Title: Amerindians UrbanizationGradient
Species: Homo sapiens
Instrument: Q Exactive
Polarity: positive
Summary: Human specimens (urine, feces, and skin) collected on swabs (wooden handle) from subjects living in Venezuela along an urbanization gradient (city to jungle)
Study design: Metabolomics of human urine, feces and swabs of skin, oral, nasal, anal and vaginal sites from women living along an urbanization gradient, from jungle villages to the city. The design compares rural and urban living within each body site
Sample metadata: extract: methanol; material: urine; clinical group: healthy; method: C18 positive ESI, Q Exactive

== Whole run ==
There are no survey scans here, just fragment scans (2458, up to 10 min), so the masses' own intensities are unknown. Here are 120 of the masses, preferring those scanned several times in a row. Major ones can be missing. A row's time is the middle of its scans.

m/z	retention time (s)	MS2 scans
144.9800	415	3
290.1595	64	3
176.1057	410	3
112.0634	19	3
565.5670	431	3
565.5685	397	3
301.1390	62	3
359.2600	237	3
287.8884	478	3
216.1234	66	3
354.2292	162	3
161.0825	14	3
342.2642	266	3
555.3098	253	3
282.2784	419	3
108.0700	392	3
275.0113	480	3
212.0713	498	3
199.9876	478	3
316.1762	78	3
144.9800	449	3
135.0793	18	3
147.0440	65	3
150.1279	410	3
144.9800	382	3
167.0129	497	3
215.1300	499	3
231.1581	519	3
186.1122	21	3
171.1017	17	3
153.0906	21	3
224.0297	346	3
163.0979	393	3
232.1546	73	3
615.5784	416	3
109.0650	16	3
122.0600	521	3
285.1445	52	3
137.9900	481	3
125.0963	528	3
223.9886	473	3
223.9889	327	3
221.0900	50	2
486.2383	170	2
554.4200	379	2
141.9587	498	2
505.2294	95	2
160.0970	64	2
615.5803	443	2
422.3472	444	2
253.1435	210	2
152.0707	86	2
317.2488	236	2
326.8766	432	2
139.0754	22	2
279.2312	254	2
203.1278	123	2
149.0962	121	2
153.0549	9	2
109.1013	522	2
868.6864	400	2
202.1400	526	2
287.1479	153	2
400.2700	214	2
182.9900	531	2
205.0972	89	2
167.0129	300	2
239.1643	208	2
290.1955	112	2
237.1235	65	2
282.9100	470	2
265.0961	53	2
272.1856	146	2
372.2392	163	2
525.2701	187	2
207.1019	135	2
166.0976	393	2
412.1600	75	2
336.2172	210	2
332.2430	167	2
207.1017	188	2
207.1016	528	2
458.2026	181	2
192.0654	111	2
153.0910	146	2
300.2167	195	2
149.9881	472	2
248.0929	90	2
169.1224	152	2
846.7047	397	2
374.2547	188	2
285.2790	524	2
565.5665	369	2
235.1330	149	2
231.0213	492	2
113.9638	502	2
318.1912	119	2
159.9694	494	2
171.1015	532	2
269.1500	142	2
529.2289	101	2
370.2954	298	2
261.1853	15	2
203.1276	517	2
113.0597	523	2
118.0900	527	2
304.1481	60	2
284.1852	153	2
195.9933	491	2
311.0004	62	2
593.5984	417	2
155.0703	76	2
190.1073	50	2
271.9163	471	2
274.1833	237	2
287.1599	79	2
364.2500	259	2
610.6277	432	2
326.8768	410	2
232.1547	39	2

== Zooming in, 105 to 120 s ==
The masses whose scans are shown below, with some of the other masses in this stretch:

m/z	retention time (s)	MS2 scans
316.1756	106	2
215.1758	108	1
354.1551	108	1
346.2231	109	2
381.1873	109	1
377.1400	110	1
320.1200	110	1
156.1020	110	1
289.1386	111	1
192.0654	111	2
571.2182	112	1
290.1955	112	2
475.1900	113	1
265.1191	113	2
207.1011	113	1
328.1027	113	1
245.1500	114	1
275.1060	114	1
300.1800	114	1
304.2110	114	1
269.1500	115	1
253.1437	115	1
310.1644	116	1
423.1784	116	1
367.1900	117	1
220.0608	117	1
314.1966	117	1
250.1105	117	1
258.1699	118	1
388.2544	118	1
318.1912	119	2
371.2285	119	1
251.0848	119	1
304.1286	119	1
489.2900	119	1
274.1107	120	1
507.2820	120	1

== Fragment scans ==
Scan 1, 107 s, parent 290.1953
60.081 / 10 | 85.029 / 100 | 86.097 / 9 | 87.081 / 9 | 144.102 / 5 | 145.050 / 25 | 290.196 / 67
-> Assigned ions: 145.050 C6H9O4+, 144.102 C7H14NO2+, 87.081 C5H11O+, 86.097 C5H12N+, 85.029 C4H5O2+, 60.081 C3H10N+. Level 3: CAR 7:0;O | C14H27NO5 | [M+H]+.

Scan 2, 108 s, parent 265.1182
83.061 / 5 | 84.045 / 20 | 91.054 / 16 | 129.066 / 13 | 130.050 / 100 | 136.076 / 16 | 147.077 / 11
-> The precursor loses C5H7NO3 (pyroglutamic acid) to 136.076. Diagnostic: 91.054 benzyl/tropylium. Phenylacetylglutamine, C13H16N2O4, [M+H]+, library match (level 2). SMILES NC(=O)CCC(NC(=O)Cc1ccccc1)C(=O)O. Belongs to Carboxylic acids and derivatives.

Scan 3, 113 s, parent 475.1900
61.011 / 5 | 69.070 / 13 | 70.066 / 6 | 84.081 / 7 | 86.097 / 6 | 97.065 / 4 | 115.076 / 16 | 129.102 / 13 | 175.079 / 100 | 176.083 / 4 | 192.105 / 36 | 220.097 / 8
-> Low-mass fragments fit 86.097 C5H12N+, 84.081 C5H10N+, 70.066 C4H8N+, 69.070 C5H9+. Candidate ion formulas, none certain: C24H31N2O6S+ 0.15. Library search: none.

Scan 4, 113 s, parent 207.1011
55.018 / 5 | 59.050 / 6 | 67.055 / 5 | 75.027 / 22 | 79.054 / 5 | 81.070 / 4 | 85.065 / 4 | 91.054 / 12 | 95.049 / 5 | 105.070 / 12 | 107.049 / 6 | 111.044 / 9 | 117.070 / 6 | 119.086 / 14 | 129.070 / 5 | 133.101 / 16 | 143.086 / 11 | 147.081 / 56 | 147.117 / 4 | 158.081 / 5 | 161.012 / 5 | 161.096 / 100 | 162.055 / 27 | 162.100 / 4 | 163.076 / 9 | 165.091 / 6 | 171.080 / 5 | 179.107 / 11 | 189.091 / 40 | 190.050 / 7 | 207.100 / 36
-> Fragment formulas: 189.091 C12H13O2+, 161.096 C11H13O+, 147.081 C10H11O+, 133.101 C10H13+, 119.086 C9H11+, 91.054 C7H7+. The ion is C12H15O3+.

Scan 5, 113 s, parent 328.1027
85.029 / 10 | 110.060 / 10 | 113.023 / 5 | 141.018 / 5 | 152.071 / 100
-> The precursor loses C6H8O6 (an anhydro-hexuronic acid) to 152.071. C14H17NO8, seen as [M+H]+. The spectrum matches Acetaminophen glucuronide, CC(O)=Nc1ccc(OC2OC(C(=O)O)C(O)C(O)C2O)cc1 (MSI level 2). No standard was run, so an isomer is possible. Compound class: Organooxygen compounds.

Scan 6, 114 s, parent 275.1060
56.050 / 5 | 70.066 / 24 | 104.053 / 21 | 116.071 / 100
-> C11H19N2O4S+; most likely C11H18N2O4S as [M+H]+. No structure assigned. Class: Carboxylic acids and derivatives.
Structure candidates for C11H18N2O4S [M+H]+, most likely first:
CSCCC(NC=O)C(=O)N1CCCC1C(=O)O (in silico) (23%)
none of these (77%)

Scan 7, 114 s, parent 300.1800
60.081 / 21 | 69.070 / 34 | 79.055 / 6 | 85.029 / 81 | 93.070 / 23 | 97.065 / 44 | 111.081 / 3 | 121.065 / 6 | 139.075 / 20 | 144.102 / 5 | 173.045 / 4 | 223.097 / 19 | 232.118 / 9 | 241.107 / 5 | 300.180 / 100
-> Peaks explained: 97.065 C6H9O+, 85.029 C4H5O2+. Lipid: CAR 8:2;O (C15H25NO5, [M+H]+). Only the carbons, unsaturation and extra oxygens of the chain are known.

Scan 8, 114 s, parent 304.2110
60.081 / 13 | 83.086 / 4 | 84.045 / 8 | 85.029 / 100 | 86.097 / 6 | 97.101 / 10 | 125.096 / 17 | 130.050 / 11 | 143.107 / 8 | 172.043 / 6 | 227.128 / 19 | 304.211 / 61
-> Assigned product ions: 227.128 C12H19O4+, 125.096 C8H13O+, 85.029 C4H5O2+. Fragments are those of a acylcarnitine. Mass fits CAR 8:0;O, C15H29NO5, as [M+H]+. The places of the oxygens and of any double bond are not determined.

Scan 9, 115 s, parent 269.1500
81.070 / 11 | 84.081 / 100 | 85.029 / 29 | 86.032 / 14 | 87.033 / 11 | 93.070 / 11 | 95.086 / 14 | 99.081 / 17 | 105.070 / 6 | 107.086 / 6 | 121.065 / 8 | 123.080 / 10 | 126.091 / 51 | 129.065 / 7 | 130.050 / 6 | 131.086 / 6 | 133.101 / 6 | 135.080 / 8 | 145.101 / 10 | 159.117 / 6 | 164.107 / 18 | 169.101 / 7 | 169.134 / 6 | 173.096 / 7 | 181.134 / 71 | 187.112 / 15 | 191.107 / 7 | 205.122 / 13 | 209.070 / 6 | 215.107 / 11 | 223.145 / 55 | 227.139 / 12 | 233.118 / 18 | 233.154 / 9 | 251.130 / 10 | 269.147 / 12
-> Fragment formulas: 223.145 C12H19N2O2+, 181.134 C10H17N2O+, 164.107 C10H14NO+, 126.091 C7H12NO+, 85.029 C4H5O2+, 84.081 C5H10N+. C13H21N2O4+; most likely C13H20N2O4 as [M+H]+. No structure assigned. Class: Carboxylic acids and derivatives.
Structure candidates for C13H20N2O4 [M+H]+, most likely first:
C#CCCC(=O)NCCCCC(NC(C)=O)C(=O)O (in silico) (15%)
CC(=O)NC(CCCCNCc1ccco1)C(=O)O (4%)
none of these (81%)

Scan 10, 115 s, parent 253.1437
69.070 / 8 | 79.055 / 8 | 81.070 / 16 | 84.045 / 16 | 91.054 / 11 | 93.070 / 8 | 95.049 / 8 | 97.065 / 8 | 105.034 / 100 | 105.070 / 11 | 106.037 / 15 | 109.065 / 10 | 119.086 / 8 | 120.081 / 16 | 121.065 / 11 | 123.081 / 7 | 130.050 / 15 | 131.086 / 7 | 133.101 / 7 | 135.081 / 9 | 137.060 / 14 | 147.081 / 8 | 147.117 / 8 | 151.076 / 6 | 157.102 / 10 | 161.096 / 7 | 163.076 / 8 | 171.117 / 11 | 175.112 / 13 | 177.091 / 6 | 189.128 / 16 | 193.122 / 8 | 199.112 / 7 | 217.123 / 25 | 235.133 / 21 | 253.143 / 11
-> Peaks explained: 235.133 C14H19O3+, 217.123 C14H17O2+, 189.128 C13H17O+, 137.060 C8H9O2+, 105.034 C7H5O+, 81.070 C6H9+. Formula C14H20O4 ([M+H]+), rings plus double bonds: 5. No structure assigned.

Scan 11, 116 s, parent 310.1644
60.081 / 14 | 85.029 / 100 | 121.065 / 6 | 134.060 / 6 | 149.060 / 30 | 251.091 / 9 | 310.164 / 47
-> Fragment formulas: 149.060 C9H9O2+, 85.029 C4H5O2+. The ion is C16H24NO5+. Class: Fatty Acyls.

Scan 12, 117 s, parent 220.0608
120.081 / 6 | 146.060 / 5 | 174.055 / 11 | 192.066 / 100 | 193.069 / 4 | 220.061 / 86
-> Assigned ions: 192.066 C10H10NO3+, 174.055 C10H8NO2+. C11H10NO4+; most likely C11H9NO4 as [M+H]+. No structure assigned. Class: Quinolines and derivatives.
Structure candidates for C11H9NO4 [M+H]+, most likely first:
4-hydroxy-8-methoxyquinoline-2-carboxylic acid, COc1cccc2c(O)cc(C(=O)O)nc12 (21%)
3-hydroxy-1-methyl-4-oxoquinoline-2-carboxylic acid, Cn1c(C(=O)O)c(O)c(=O)c2ccccc21 (3%)
none of these (76%)

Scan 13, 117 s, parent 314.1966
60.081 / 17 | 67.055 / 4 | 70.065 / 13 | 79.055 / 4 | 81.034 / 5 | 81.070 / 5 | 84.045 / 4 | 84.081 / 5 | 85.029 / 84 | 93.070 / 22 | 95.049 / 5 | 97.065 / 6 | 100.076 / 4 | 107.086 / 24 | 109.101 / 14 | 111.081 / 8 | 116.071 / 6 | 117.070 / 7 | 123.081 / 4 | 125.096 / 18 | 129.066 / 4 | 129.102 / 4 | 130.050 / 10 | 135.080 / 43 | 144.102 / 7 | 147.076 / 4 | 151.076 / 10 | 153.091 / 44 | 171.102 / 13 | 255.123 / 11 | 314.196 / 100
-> Assigned product ions: 153.091 C9H13O2+, 135.080 C9H11O+, 107.086 C8H11+, 85.029 C4H5O2+. Fragments are those of a acylcarnitine. Mass fits CAR 9:2;O, C16H27NO5, as [M+H]+. The places of the oxygens and of any double bond are not determined.

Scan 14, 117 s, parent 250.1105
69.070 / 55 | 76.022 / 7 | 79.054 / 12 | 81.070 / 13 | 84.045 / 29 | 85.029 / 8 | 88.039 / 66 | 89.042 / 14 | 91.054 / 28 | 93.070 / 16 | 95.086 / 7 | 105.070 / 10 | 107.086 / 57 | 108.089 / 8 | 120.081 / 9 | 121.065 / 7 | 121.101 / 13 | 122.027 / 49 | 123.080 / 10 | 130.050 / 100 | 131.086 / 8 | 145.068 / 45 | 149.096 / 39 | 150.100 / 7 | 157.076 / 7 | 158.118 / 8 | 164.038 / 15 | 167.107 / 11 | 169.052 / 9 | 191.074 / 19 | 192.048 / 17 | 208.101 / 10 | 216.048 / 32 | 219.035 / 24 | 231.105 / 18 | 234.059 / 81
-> The ion is C10H20NO4S+. This ion alone may not settle the call.

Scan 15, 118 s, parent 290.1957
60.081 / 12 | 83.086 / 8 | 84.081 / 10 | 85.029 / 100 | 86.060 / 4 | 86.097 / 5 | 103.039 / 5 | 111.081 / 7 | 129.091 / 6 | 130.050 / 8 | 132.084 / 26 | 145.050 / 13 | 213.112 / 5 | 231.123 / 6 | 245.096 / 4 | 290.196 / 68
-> Assigned product ions: 145.050 C6H9O4+, 130.050 C5H8NO3+, 85.029 C4H5O2+, 84.081 C5H10N+, 83.086 C6H11+, 60.081 C3H10N+. Level 3: CAR 7:0;O | C14H27NO5 | [M+H]+.

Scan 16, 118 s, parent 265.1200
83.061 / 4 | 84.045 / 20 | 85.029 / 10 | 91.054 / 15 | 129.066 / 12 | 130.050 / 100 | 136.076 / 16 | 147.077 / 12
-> Putatively Phenylacetylglutamine (C13H16N2O4, [M+H]+): C(C(=O)NC(CCC(N)=O)C(=O)O)c1ccccc1. (Carboxylic acids and derivatives)

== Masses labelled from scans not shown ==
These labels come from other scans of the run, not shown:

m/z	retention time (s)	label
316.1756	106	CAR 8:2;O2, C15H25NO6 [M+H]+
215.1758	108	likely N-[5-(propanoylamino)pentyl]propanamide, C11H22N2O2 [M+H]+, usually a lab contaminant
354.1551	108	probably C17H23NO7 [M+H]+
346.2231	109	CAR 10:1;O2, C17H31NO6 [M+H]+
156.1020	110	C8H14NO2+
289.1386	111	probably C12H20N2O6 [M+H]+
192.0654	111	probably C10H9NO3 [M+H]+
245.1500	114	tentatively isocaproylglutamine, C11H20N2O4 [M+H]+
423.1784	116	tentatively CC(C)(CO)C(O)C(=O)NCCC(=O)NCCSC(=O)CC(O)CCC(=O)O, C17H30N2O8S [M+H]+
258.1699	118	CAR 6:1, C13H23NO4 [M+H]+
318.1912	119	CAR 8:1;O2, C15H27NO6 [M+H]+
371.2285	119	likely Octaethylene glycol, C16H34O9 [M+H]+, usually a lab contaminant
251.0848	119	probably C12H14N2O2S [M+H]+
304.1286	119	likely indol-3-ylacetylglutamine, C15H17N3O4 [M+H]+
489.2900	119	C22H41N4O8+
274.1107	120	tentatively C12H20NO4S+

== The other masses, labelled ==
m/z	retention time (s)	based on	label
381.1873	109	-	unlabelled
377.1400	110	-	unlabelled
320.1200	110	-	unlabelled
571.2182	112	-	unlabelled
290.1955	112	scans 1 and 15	CAR 7:0;O, C14H27NO5 [M+H]+
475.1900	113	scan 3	unlabelled
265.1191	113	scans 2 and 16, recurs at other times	putatively Phenylacetylglutamine, C13H16N2O4 [M+H]+ (perhaps background, or a peak's tail)
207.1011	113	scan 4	C12H15O3+
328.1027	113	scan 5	putatively Acetaminophen glucuronide or an isomer, C14H17NO8 [M+H]+
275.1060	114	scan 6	probably C11H18N2O4S [M+H]+
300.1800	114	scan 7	CAR 8:2;O, C15H25NO5 [M+H]+
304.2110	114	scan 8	CAR 8:0;O, C15H29NO5 [M+H]+
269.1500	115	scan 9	probably C13H20N2O4 [M+H]+
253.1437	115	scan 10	probably C14H20O4 [M+H]+
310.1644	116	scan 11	C16H24NO5+
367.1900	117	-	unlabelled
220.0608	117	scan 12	probably C11H9NO4 [M+H]+
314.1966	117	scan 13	CAR 9:2;O, C16H27NO5 [M+H]+
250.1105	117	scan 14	probably C10H20NO4S+
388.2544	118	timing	probably [M+NH4]+ of the molecule that gives 371.2285 (likely Octaethylene glycol), usually a lab contaminant
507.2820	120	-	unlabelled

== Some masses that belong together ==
- At 119 s, 2 masses probably come from one molecule, likely Octaethylene glycol (C16H34O9), usually a lab contaminant: 371.2285 [M+H]+ and 388.2544 [M+NH4]+.